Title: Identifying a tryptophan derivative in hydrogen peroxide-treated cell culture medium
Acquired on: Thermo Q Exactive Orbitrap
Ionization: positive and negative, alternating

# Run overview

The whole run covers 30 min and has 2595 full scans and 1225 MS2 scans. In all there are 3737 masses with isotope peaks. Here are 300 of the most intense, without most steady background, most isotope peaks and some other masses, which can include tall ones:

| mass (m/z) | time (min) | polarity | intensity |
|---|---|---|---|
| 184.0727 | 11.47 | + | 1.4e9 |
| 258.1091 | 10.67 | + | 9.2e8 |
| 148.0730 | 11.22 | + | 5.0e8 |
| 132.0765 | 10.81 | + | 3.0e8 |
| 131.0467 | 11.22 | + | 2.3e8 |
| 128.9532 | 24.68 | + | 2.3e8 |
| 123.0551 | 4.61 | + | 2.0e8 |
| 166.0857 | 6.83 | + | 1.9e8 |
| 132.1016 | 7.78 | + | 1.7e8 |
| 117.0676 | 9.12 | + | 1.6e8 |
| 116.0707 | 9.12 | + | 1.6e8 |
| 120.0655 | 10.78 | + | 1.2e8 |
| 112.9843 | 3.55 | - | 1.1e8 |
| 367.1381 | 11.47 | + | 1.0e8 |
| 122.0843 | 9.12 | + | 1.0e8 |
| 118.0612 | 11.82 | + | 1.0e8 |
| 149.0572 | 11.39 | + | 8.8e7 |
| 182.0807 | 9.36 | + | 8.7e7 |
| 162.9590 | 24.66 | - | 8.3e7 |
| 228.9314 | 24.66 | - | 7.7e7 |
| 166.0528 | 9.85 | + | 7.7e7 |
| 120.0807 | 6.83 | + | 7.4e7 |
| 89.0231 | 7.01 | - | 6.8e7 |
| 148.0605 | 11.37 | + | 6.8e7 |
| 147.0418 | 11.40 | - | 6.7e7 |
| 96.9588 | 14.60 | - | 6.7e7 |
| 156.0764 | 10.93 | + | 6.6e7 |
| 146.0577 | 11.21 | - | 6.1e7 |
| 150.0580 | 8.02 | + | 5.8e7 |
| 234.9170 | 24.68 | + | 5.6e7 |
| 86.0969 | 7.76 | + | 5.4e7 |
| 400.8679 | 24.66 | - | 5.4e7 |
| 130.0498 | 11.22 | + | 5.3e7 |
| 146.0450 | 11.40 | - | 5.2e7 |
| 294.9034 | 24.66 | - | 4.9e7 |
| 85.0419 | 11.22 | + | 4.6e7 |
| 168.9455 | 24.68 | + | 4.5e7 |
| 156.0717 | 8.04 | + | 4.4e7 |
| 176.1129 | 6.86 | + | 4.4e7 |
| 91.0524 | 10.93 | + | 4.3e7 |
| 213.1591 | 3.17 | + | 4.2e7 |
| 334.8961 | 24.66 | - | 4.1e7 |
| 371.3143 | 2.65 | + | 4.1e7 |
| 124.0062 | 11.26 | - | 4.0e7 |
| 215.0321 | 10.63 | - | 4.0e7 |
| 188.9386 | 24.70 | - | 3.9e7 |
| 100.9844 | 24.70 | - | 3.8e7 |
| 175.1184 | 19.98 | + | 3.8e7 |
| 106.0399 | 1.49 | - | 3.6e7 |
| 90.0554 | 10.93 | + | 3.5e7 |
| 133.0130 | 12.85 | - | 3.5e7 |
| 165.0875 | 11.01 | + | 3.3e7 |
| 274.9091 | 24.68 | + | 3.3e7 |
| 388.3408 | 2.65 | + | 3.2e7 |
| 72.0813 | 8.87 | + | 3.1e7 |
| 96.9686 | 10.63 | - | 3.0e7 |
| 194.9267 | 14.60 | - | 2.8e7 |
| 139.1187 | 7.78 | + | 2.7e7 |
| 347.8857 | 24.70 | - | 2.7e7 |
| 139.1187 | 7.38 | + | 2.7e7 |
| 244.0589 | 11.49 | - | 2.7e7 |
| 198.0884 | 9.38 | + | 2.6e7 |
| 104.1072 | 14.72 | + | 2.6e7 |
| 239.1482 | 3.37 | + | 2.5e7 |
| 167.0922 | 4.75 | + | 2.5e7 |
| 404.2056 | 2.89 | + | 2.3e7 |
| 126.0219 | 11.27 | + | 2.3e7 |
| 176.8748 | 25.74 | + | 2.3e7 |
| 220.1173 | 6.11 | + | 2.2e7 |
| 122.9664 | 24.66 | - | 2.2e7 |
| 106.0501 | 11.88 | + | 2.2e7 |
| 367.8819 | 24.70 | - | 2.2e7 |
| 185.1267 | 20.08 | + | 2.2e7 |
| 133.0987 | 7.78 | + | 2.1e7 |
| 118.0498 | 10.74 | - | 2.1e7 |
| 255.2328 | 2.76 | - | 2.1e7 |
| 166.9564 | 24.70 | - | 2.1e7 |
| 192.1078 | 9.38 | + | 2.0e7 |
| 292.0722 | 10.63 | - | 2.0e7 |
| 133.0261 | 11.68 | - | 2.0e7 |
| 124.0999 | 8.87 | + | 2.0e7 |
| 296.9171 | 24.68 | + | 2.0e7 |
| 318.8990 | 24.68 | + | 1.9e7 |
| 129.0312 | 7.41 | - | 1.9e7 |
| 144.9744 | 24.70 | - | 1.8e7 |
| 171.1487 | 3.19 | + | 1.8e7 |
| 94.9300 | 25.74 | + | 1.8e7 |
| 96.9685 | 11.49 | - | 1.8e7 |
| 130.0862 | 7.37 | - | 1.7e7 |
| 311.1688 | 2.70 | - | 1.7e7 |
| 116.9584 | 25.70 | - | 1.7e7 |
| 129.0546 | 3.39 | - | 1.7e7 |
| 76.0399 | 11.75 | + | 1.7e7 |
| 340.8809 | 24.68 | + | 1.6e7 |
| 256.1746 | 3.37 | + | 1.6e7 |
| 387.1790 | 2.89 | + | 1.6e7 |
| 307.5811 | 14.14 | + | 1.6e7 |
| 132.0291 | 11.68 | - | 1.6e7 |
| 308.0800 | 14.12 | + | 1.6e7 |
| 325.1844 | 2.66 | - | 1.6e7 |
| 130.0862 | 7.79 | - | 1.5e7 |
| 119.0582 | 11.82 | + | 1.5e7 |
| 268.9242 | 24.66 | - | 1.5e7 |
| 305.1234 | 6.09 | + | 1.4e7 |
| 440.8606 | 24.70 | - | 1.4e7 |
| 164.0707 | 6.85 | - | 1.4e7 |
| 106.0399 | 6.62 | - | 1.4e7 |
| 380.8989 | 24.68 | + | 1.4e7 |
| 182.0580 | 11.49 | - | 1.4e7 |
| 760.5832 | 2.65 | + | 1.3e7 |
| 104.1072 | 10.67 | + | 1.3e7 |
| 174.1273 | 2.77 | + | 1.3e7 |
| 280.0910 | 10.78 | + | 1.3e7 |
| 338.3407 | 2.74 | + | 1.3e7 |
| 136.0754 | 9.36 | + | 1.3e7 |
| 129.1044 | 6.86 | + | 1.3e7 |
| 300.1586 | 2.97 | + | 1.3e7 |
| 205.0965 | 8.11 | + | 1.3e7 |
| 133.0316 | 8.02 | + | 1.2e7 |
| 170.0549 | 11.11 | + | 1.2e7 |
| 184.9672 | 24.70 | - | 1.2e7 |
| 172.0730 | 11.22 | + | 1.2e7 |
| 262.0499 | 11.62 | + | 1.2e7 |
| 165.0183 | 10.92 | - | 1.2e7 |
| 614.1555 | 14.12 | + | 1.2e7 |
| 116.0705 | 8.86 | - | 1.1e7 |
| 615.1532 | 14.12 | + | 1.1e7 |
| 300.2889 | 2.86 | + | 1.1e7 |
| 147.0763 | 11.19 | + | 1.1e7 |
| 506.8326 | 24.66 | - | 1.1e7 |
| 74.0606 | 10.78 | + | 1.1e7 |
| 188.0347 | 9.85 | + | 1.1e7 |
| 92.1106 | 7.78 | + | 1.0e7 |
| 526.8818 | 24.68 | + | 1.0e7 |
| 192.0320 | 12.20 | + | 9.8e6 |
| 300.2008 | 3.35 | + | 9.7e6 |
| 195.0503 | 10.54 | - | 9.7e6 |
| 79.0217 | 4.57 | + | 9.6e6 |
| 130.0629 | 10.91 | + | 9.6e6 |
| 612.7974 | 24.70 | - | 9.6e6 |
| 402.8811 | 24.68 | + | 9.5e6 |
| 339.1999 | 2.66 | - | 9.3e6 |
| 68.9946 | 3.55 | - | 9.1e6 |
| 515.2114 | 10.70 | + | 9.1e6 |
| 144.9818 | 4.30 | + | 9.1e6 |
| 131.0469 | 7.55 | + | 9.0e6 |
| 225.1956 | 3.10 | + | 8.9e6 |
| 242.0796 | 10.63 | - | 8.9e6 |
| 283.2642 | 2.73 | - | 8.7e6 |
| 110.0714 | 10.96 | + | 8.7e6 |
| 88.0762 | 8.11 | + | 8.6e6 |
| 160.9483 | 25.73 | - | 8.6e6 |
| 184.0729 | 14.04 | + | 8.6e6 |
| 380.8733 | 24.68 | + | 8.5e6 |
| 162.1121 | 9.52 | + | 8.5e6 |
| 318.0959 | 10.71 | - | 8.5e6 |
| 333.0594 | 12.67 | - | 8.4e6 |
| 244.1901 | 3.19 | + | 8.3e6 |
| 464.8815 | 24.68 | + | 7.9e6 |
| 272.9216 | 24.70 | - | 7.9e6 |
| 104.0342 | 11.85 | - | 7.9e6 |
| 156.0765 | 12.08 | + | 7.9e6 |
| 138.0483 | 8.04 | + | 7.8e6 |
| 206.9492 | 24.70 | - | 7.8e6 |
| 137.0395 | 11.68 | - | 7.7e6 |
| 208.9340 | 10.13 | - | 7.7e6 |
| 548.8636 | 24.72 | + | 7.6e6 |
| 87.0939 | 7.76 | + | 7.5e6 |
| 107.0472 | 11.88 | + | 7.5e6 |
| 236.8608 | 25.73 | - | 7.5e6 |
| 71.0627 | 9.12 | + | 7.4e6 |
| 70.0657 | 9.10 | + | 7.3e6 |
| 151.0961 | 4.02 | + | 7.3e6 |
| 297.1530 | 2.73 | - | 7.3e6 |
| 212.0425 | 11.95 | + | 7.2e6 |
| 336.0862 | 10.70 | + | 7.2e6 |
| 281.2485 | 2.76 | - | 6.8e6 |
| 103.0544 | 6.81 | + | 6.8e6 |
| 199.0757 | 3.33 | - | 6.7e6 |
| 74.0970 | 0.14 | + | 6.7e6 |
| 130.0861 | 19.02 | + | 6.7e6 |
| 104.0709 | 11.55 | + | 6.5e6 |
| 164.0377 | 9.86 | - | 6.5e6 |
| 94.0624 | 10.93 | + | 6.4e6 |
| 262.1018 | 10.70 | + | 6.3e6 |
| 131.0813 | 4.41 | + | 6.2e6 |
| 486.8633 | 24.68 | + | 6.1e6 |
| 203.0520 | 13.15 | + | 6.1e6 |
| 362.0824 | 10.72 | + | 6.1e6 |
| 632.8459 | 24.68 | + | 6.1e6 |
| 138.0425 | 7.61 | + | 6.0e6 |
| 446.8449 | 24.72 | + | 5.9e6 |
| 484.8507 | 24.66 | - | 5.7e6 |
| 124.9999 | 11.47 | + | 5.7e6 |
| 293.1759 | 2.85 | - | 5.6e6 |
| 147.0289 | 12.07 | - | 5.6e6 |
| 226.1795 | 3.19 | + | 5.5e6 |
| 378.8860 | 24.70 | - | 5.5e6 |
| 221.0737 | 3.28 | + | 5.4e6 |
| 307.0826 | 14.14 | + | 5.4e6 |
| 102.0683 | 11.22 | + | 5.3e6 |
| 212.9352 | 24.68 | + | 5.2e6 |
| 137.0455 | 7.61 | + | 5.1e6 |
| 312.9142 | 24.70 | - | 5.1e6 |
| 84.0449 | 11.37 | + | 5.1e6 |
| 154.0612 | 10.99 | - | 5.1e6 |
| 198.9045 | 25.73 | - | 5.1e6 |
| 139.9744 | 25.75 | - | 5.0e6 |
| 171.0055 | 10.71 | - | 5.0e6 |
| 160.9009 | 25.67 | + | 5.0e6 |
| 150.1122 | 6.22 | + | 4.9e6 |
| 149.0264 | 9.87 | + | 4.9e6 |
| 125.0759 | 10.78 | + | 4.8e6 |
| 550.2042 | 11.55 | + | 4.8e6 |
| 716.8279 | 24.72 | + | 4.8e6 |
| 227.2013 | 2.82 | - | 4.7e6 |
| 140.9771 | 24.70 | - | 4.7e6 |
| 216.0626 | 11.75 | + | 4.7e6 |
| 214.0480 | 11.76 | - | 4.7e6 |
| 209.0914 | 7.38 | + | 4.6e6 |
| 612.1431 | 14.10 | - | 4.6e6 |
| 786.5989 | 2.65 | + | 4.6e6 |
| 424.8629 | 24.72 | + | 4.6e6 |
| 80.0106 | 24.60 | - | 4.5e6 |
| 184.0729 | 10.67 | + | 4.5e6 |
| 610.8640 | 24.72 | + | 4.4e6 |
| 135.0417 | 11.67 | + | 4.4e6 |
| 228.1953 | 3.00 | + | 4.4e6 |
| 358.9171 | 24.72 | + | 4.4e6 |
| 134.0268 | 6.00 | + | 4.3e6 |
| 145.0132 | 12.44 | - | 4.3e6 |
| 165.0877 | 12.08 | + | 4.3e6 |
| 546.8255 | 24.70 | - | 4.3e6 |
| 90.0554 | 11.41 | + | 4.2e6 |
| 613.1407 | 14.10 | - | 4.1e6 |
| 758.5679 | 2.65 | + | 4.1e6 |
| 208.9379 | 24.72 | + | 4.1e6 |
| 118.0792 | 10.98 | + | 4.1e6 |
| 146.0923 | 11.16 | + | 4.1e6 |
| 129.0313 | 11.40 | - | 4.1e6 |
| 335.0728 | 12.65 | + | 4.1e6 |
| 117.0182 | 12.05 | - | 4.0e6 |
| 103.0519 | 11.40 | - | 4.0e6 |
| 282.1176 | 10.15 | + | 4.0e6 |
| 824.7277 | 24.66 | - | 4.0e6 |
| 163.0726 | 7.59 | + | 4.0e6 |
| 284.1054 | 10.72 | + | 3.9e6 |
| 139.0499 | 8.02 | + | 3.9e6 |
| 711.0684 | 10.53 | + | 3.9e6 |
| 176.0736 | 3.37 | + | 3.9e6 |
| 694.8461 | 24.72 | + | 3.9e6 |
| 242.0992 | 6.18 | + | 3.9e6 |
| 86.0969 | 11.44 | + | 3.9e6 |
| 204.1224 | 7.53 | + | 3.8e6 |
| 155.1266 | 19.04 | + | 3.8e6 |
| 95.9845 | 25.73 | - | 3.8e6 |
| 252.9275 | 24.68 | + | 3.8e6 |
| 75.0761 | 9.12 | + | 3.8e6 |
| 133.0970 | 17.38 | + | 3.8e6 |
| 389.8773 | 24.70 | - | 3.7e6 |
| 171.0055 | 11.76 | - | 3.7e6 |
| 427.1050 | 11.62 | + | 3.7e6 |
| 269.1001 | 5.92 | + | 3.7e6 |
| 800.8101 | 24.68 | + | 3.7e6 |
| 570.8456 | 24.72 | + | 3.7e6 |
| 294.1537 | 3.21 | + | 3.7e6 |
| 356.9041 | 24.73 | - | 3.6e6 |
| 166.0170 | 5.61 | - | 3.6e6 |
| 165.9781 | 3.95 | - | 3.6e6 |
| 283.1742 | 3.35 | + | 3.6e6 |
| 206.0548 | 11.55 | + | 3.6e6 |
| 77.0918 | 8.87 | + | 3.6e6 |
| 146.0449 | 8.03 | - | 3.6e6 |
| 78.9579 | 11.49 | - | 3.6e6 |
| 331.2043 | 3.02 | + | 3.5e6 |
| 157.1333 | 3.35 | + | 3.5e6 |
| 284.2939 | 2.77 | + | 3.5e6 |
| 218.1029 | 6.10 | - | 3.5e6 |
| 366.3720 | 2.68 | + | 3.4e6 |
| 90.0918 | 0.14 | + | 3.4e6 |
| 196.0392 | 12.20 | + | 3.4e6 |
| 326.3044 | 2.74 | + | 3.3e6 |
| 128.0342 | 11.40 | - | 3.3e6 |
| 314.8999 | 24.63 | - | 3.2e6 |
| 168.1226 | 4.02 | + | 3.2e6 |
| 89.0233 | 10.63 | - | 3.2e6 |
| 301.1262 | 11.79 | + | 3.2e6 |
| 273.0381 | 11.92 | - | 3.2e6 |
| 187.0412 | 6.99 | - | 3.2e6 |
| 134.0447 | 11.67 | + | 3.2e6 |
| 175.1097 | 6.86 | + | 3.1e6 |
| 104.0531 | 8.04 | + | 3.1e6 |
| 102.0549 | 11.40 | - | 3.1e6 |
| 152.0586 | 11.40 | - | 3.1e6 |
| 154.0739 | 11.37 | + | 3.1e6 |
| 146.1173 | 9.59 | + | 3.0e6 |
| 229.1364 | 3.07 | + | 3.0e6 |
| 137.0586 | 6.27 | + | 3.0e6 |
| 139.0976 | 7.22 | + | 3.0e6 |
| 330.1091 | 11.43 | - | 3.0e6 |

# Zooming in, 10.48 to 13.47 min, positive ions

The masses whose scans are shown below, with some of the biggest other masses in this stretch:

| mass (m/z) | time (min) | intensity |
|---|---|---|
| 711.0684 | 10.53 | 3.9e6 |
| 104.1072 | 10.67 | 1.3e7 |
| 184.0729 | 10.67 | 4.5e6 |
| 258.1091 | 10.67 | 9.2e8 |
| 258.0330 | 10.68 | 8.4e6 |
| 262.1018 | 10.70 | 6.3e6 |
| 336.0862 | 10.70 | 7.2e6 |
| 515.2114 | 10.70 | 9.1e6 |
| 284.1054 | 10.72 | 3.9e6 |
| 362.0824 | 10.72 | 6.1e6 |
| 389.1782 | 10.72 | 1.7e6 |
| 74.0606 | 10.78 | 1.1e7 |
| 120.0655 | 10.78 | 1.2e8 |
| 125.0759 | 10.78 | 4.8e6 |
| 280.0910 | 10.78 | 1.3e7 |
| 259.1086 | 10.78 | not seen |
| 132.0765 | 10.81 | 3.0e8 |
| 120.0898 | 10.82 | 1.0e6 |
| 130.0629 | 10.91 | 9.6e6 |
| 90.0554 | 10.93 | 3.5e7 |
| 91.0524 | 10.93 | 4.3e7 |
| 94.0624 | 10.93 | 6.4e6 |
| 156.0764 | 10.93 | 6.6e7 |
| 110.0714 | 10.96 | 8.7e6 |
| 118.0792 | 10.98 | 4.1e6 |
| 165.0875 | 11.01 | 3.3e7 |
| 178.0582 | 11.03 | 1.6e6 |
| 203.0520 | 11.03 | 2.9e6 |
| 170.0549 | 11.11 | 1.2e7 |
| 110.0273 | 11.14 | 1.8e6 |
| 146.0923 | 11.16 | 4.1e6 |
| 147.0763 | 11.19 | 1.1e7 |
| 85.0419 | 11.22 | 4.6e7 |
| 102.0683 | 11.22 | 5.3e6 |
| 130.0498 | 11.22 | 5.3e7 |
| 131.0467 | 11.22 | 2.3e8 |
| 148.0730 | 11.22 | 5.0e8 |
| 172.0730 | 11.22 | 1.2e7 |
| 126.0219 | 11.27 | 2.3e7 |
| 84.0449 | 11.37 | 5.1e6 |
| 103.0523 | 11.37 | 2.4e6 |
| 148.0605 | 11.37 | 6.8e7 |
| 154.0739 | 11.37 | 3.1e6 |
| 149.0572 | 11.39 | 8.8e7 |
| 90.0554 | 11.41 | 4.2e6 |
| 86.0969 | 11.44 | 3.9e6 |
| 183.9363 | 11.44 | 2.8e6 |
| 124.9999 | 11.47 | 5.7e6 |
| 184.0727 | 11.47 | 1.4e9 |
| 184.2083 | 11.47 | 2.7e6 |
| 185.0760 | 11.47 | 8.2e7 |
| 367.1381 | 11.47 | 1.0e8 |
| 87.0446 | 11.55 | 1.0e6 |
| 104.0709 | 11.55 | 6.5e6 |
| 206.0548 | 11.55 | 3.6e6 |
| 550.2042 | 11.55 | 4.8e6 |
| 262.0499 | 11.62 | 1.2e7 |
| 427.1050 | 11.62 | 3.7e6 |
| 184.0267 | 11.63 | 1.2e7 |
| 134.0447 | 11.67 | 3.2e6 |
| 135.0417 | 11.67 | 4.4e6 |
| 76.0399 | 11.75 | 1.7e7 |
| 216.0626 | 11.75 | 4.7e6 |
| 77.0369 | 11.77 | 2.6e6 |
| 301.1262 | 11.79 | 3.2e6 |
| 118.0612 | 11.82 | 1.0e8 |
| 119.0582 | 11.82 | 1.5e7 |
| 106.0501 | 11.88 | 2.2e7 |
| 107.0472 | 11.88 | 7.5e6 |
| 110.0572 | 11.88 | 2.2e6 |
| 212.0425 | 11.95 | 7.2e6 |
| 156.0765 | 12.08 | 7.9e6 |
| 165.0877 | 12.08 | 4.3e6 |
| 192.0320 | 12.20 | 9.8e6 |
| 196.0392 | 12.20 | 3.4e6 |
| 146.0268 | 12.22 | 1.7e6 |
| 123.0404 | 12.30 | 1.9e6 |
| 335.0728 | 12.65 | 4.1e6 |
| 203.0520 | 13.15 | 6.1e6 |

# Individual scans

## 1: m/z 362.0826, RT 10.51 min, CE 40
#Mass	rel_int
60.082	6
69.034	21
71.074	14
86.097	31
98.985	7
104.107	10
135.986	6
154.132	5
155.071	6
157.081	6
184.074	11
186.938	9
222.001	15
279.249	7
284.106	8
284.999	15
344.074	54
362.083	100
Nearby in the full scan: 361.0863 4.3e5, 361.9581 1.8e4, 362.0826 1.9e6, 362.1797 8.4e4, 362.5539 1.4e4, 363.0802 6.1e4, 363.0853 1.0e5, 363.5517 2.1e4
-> Precursor loses H2O to 344.074. Tentative formulas, best first: C12H16N3O10+ 0.76. Top candidate: [M+H]+ of C12H15N3O10. If C12H16N3O10+: peaks explained: 344.074 C12H14N3O9+, 284.999 C9H5N2O9+, 155.071 C8H11O3+, 86.097 C5H12N+, 69.034 C4H5O+, 60.082 C3H10N+.

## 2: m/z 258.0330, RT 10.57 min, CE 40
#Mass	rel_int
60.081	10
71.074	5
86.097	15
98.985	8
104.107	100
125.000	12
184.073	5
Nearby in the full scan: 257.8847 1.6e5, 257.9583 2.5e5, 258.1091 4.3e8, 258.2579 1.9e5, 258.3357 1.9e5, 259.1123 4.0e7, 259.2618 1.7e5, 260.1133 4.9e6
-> No annotation. The spectrum may be mixed.

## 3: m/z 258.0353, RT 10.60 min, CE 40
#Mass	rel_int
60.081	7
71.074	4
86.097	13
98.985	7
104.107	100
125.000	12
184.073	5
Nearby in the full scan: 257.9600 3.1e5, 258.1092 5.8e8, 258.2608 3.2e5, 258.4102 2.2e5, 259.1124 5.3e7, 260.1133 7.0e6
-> No annotation. The spectrum may be mixed.

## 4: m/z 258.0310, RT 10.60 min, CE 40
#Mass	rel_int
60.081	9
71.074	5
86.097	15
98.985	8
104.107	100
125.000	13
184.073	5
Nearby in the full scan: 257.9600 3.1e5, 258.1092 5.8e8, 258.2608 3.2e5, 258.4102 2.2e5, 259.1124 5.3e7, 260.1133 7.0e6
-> Unknown. The spectrum may be mixed.

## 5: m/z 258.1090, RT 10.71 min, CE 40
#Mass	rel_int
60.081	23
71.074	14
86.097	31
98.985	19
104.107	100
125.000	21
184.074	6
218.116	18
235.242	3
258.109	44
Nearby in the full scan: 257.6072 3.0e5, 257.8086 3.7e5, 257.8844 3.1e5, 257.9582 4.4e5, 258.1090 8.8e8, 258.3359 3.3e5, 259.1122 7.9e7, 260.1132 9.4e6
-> [M+H]+, C8H20NO6P, C[N+](C)(C)CCOP(=O)([O-])OCC(O)CO, Glycero-3-phosphocholine [level 2]. (Lipids and lipid-like molecules > Glycerophospholipids).
Peak formulas, by exact mass:
60.081 C3H10N+
86.097 C5H12N+
98.985 H4O4P+
104.107 C5H14NO+
125.000 C2H6O4P+
184.074 C5H15NO4P+
258.109 precursor

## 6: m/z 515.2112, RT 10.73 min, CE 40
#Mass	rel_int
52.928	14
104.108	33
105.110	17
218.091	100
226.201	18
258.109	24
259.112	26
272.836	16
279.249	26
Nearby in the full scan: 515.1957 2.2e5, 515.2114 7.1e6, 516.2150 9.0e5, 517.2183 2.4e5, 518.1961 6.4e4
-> Comes out with scan 5, and the two masses fit one molecule, C8H20NO6P, as [M+H]+ there and [2M+H]+ here. Tentatively Glycero-3-phosphocholine, C[N+](C)(C)CCOP(=O)([O-])OCC(O)CO (C8H20NO6P, [2M+H]+). (p = 0.63). Likely class: Glycerophospholipids. This ion alone may not settle the call.
Peak formulas, by exact mass:
104.108 C5H14NO+

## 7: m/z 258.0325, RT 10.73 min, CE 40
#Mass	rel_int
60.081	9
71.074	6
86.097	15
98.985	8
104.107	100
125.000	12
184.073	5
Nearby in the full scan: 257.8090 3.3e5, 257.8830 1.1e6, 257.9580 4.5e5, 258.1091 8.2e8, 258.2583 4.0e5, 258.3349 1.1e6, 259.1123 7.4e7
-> Unknown. The spectrum may be mixed.

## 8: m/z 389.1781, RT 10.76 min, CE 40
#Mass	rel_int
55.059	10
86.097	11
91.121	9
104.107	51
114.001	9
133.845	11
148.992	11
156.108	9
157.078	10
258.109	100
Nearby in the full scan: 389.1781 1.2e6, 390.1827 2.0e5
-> Tentative formulas, best first: C20H26FN4OS+ 0.78. Top candidate: [M+H]+ of C20H25FN4OS. If C20H26FN4OS+: fragment formulas: 157.078 C7H10FN2O+, 114.001 C4H4NOS+, 104.107 C5H14NO+, 86.097 C5H12N+.

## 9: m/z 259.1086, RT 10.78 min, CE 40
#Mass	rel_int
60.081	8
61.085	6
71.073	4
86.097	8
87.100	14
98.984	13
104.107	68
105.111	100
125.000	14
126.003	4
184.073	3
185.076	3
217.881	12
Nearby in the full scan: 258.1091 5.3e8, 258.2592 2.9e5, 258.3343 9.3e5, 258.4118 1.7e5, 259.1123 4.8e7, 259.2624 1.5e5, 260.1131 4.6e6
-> Unassigned.

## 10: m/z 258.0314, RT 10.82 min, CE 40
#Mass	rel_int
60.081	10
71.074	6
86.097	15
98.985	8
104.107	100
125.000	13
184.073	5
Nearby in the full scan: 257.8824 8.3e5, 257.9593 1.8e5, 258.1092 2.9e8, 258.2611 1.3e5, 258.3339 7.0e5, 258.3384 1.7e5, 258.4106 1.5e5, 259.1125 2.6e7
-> Not annotated. The spectrum may be mixed.

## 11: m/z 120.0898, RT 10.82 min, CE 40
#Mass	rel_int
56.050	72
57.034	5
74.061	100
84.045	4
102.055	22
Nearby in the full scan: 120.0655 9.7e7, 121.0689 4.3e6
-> No annotation. The spectrum may be mixed.

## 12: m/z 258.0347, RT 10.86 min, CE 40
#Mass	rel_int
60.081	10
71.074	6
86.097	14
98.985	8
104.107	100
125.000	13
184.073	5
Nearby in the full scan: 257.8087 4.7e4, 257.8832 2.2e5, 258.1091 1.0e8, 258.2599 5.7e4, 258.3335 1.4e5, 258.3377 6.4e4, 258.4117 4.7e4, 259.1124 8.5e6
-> Unassigned. The spectrum may be mixed.

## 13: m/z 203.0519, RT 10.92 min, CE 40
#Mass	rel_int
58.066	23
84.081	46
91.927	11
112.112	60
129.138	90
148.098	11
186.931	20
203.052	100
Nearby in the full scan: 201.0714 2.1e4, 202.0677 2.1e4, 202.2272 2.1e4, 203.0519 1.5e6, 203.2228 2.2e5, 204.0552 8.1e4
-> Unassigned.

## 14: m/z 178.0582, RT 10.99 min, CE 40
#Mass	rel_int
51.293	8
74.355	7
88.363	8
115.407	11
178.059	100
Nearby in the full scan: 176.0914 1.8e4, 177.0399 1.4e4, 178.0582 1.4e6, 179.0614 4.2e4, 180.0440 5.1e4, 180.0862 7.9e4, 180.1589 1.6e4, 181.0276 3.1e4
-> Best ion formula, uncertain: C6H9N3NaO2+. A better scan would help confirm this.

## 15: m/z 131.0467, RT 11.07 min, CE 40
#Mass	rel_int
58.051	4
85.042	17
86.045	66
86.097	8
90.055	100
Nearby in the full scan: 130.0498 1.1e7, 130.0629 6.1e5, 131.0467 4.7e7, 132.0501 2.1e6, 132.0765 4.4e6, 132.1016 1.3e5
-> Precursor loses CH2O2 to 85.042.

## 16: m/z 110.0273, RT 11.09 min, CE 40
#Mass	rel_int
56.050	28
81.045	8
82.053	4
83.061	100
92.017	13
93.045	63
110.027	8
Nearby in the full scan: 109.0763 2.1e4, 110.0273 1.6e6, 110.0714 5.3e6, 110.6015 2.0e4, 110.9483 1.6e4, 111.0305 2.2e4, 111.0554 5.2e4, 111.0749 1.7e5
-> Best ion formula, uncertain: C2H8NO2S+. Much of the strong signal is not assigned to this ion. The spectrum may be mixed.

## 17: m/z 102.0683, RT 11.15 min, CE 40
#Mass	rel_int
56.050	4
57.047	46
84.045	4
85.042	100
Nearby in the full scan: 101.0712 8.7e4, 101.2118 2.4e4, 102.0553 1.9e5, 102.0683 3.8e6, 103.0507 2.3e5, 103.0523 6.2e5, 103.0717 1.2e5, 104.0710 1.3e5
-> Precursor loses NH3 to 85.042, CH3NO to 57.047.

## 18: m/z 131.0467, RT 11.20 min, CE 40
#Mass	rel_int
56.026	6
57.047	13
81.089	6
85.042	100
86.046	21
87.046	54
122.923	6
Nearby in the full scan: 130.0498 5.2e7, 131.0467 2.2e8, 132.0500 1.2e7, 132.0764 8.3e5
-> Precursor loses CH2O2 to 85.042, C2H2O3 to 57.047.

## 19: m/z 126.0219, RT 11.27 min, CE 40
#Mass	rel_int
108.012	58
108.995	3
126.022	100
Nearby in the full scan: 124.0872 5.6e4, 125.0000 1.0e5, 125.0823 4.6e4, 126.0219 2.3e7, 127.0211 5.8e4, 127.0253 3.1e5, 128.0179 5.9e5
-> C2H7NO3S, seen as [M+H]+; assigned to Taurine, NCCS(=O)(=O)O. (p = 0.93). Likely class: Organic sulfonic acids and derivatives.
Peak formulas, by exact mass:
108.012 C2H6NO2S+
108.995 C2H5O3S+
126.022 precursor
Chance of each structure for C2H7NO3S [M+H]+:
Taurine, NCCS(=O)(=O)O: 93%
something else: 7%

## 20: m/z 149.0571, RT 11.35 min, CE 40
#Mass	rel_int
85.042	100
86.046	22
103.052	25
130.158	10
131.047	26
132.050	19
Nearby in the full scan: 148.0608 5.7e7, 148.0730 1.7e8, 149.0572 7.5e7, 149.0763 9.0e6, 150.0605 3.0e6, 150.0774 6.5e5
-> Precursor loses H2O to 131.047, CH2O2 to 103.052, CH2O2 + H2O to 85.042.

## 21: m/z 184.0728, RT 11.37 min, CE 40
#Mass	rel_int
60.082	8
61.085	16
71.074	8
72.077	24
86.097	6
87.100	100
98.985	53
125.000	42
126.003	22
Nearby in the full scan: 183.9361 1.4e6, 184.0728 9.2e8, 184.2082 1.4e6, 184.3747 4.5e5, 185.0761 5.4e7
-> Ion formula C5H15NO4P+; adduct and structure open. Much of the strong signal is not assigned to this ion.

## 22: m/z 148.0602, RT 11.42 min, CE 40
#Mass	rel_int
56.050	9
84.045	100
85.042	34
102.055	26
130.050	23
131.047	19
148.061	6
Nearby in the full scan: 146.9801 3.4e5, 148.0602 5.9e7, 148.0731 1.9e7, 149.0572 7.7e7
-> [M+H]+ of C5H9NO4, probably glutamic acid, NC(CCC(=O)O)C(=O)O. (p = 0.90). Likely class: Carboxylic acids and derivatives.
Peak formulas, by exact mass:
56.050 C3H6N+
84.045 C4H6NO+
102.055 C4H8NO2+
130.050 C5H8NO3+
148.061 precursor
Chance of each structure for C5H9NO4 [M+H]+:
glutamic acid, NC(CCC(=O)O)C(=O)O: 90%
something else: 10%

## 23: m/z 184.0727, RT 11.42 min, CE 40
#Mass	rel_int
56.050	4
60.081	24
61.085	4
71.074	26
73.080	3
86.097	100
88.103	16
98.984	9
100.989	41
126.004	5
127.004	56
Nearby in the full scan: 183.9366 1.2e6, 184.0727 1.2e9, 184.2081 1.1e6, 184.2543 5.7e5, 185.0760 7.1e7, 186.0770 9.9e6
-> [M]+ of C5H15NO4P, probably Phosphocholine, C[N+](C)(C)CCOP(=O)([O-])O. (p = 0.84). Likely class: Organonitrogen compounds.
Peak formulas, by exact mass:
60.081 C3H10N+ protonated trimethylamine
86.097 C5H12N+
98.984 H4O4P+
Chance of each structure for C5H14NO4P [M]+:
Phosphocholine, C[N+](C)(C)CCOP(=O)([O-])O: 84%
something else: 16%

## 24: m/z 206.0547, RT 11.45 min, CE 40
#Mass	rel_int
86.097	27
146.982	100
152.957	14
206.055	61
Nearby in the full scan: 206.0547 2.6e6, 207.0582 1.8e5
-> Comes out with scan 21, and together they fit one molecule, C5H14NO4P, as [M+H]+ there and [M+Na]+ here. Tentatively Phosphocholine, C[N+](C)(C)CCOP(=O)([O-])O (C5H14NO4P, [M+Na]+). (p = 0.68). Likely class: Organic phosphonic acids and derivatives.
Peak formulas, by exact mass:
86.097 C5H12N+
146.982 C2H5NaO4P+
206.055 precursor
Chance of each structure for C5H14NO4P [M+Na]+:
Phosphocholine, C[N+](C)(C)CCOP(=O)([O-])O: 68%
[(1R)-1-hydroxy-2-(trimethylamino)ethyl]phosphonate, C[N+](C)(C)CC(O)P(=O)([O-])O: 6%
something else: 26%

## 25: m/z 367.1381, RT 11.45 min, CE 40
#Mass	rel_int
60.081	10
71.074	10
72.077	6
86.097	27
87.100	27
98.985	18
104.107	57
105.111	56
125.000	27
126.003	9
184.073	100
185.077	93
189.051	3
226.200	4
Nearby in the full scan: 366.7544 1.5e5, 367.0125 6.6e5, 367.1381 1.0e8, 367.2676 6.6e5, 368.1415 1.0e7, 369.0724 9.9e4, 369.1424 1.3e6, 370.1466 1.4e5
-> Comes out with scan 24, and the two masses fit one molecule, C5H14NO4P, as [M+Na]+ there and [2M+H]+ here. That would make the ion C10H29N2O8P2+.
Peak formulas, by exact mass:
60.081 C3H10N+
86.097 C5H12N+
98.985 H4O4P+
104.107 C5H14NO+
125.000 C2H6O4P+
184.073 C5H15NO4P+

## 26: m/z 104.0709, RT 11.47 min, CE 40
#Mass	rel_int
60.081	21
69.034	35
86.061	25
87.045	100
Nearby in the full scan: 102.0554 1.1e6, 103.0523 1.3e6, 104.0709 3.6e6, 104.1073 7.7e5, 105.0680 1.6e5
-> [M+H]+ of C4H9NO2, probably gamma-Aminobutyric acid, NCCCC(=O)O. (p = 0.74).
Peak formulas, by exact mass:
60.081 C3H10N+
69.034 C4H5O+
86.061 C4H8NO+
87.045 C4H7O2+
Chance of each structure for C4H9NO2 [M+H]+:
gamma-Aminobutyric acid, NCCCC(=O)O: 74%
something else: 26%

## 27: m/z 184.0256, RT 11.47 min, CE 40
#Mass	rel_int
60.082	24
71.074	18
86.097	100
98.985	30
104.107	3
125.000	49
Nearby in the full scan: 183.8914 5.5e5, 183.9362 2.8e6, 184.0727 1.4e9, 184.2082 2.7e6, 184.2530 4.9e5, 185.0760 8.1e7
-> No confident match or formula. The spectrum may be mixed.

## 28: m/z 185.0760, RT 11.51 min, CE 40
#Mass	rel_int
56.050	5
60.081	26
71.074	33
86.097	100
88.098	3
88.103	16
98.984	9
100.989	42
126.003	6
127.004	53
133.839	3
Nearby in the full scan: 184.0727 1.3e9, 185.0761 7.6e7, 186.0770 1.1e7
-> [M]+ of C5H15NO4P, probably Phosphocholine, C[N+](C)(C)CCOP(=O)([O-])O. The selected precursor is its M+1 isotope peak. (p = 0.79)

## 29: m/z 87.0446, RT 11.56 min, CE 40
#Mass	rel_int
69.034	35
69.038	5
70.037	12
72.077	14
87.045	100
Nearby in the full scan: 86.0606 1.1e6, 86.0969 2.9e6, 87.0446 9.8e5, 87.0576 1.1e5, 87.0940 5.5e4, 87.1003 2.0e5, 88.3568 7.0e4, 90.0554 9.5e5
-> Elutes with scan 26, and the two masses fit one molecule, C4H9NO2, as [M+H]+ there and [M+H-NH3]+ here. That would make the ion C4H7O2+.
Peak formulas, by exact mass:
69.034 C4H5O+
87.045 precursor

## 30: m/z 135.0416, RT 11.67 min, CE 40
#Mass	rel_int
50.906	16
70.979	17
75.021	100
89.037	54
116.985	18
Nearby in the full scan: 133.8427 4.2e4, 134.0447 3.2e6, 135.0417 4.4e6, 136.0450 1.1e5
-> Best ion formula, uncertain: C6H8NaO2+. (p = 0.64)

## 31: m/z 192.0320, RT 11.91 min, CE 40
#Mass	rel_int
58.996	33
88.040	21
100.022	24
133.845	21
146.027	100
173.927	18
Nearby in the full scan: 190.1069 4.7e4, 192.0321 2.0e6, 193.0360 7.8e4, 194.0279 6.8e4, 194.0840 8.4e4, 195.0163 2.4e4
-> Tentatively 2-methyl-1,3-thiazolidine-2,4-dicarboxylic acid, CC1(C(=O)O)NC(C(=O)O)CS1 (C6H9NO4S, [M+H]+). (p = 0.57). Likely class: Carboxylic acids and derivatives.
Peak formulas, by exact mass:
58.996 C2H3S+
88.040 C3H6NO2+
100.022 C4H6NS+
146.027 C5H8NO2S+
Chance of each structure for C6H9NO4S [M+H]+:
2-methyl-1,3-thiazolidine-2,4-dicarboxylic acid, CC1(C(=O)O)NC(C(=O)O)CS1: 57%
2-(carboxymethyl)-1,3-thiazolidine-4-carboxylic acid, O=C(O)CC1NC(C(=O)O)CS1: 6%
thiomorpholine-3,5-dicarboxylic acid, O=C(O)C1CSCC(C(=O)O)N1: 6%
thiomorpholine-2,5-dicarboxylic acid, O=C(O)C1CSC(C(=O)O)CN1: 5%
2-methyl-1,3-thiazolidine-2,5-dicarboxylic acid, CC1(C(=O)O)NCC(C(=O)O)S1: 4%
something else: 22%

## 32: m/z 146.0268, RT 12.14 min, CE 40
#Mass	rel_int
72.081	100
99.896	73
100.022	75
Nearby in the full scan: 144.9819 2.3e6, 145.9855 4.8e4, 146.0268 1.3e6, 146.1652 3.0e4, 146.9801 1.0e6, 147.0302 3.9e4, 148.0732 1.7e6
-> This mass peaks at the same time as that of scan 31, which has this ion among its fragments, so it may be a piece formed before the scan. Without that clue: Best ion formula, uncertain: C5H8NO2S+. Possibly formed in the source. Much of the strong signal is not assigned to this ion.

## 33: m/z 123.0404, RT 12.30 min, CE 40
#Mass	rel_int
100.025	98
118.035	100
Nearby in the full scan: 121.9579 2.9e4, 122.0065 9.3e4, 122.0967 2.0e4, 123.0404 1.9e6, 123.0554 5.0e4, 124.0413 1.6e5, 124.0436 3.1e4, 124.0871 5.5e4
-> Probably not a sample metabolite as such: magnesium adduct ion, MgC4H7N2O+. A better scan would help confirm this. (p = 0.88)

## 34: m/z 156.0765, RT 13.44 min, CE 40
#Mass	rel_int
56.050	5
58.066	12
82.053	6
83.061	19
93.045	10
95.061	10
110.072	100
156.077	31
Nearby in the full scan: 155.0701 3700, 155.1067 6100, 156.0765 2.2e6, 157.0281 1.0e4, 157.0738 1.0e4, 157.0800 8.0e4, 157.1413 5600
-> histidine, C6H9N3O2, [M+H]+, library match (level 2). SMILES NC(Cc1cnc[nH]1)C(=O)O. Belongs to Carboxylic acids and derivatives.
Peak formulas, by exact mass:
56.050 C3H6N+
83.061 C4H7N2+ from *Cc1cnc[nH]1
93.045 C5H5N2+
95.061 C5H7N2+
110.072 C5H8N3+ histidine immonium
156.077 precursor

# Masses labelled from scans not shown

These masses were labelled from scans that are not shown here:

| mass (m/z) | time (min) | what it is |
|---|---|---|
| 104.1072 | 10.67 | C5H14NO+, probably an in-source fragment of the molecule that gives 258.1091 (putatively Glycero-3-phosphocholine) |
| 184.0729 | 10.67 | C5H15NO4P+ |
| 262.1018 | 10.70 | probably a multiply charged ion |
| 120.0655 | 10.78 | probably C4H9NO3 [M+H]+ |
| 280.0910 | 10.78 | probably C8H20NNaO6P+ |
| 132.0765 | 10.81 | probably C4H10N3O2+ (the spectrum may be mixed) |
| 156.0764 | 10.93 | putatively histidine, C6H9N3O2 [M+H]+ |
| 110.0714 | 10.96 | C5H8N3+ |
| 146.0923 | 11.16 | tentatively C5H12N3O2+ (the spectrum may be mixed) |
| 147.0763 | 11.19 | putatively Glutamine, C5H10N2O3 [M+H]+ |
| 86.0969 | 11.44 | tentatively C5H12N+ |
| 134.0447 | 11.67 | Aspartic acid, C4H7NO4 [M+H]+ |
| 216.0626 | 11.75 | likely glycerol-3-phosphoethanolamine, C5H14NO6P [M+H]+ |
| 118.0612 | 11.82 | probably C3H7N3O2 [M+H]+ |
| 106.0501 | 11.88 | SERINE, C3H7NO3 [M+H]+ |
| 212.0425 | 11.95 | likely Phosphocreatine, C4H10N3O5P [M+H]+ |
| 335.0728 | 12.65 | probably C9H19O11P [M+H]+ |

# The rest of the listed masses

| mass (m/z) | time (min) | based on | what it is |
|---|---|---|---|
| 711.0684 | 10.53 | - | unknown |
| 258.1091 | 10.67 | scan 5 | putatively Glycero-3-phosphocholine, C8H20NO6P [M+H]+ |
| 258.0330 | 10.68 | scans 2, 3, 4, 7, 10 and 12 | unknown |
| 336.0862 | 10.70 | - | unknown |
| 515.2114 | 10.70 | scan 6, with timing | probably [2M+H]+ of the molecule that gives 258.1091 (putatively Glycero-3-phosphocholine) |
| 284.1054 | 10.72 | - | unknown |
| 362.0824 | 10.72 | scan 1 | unknown |
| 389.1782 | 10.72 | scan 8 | unknown |
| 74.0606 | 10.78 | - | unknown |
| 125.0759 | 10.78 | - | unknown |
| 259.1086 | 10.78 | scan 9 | unknown |
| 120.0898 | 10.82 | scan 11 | unknown |
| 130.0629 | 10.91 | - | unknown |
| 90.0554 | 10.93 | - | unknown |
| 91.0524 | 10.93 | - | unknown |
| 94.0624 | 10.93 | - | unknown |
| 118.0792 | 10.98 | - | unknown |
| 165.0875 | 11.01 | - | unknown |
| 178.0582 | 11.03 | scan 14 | tentatively C6H9N3NaO2+ |
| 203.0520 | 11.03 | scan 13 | unknown |
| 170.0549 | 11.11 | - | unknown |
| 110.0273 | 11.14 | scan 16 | tentatively C2H8NO2S+ (the spectrum may be mixed) |
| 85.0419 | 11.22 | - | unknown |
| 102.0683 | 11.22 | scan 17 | unknown |
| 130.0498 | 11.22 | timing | probably [M+H-NH3]+ of the molecule that gives 147.0763 (putatively Glutamine) |
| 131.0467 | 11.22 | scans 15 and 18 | unknown |
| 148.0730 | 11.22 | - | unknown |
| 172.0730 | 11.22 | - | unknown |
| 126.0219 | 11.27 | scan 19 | Taurine, C2H7NO3S [M+H]+ |
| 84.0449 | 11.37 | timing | probably an in-source fragment of the molecule that gives 148.0605 (likely glutamic acid) |
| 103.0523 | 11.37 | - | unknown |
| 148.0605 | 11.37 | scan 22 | likely glutamic acid, C5H9NO4 [M+H]+ |
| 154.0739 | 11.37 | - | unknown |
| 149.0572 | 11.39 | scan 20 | unknown |
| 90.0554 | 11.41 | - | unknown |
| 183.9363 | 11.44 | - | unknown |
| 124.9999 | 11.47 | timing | probably an in-source fragment of the molecule that gives 184.0727 (likely Phosphocholine) |
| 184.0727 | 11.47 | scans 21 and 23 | likely Phosphocholine, C5H15NO4P [M]+ |
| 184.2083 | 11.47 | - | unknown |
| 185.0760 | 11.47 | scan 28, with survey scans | probably an isotope peak of 184.0727 |
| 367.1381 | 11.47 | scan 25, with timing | probably [2M+H]+ of the molecule that gives 206.0548 (tentatively Phosphocholine) |
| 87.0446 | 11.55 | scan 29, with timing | probably [M+H-NH3]+ of the molecule that gives 104.0709 (likely gamma-Aminobutyric acid) |
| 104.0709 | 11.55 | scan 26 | likely gamma-Aminobutyric acid, C4H9NO2 [M+H]+ |
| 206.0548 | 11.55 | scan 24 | tentatively Phosphocholine, C5H14NO4P [M+Na]+ |
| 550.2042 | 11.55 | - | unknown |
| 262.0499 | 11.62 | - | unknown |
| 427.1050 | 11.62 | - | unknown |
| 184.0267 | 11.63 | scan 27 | unknown |
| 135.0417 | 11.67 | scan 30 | tentatively C6H8NaO2+ |
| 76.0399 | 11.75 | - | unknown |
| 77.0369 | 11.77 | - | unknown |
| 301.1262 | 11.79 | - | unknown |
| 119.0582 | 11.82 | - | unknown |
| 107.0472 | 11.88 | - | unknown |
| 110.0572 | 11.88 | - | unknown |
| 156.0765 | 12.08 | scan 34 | putatively histidine, C6H9N3O2 [M+H]+ |
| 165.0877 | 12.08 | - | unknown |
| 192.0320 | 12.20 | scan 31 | tentatively 2-methyl-1,3-thiazolidine-2,4-dicarboxylic acid, C6H9NO4S [M+H]+ |
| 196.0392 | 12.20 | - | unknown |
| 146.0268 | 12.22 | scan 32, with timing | C5H8NO2S+, probably an in-source fragment of the molecule that gives 192.0320 (C6H9NO4S) |
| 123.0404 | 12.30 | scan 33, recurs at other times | probably a magnesium adduct ion (perhaps background, or a peak's tail) |
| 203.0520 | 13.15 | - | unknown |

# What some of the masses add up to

- At 10.67 min, 3 masses probably come from one molecule, putatively Glycero-3-phosphocholine (C8H20NO6P): 258.1091 [M+H]+, 515.2114 [2M+H]+ and 104.1072 fragment.
- At 11.19 min, 2 masses probably come from one molecule, putatively Glutamine (C5H10N2O3): 147.0763 [M+H]+ and 130.0498 [M+H-NH3]+.
- At 11.37 min, 2 masses probably come from one molecule, likely glutamic acid (C5H9NO4): 148.0605 [M+H]+ and 84.0449 fragment.
- At 11.47 min, 2 masses probably come from one molecule, likely Phosphocholine (C5H15NO4P): 184.0727 [M]+ and 124.9999 fragment.
- At 11.55 min, 2 masses probably come from one molecule, likely gamma-Aminobutyric acid (C4H9NO2): 104.0709 [M+H]+ and 87.0446 [M+H-NH3]+.
- At 11.55 min, 2 masses probably come from one molecule, tentatively Phosphocholine (C5H14NO4P): 206.0548 [M+Na]+ and 367.1381 [2M+H]+.
- At 12.20 min, 2 masses probably come from one molecule, tentatively 2-methyl-1,3-thiazolidine-2,4-dicarboxylic acid (C6H9NO4S): 192.0320 [M+H]+ and 146.0268 fragment.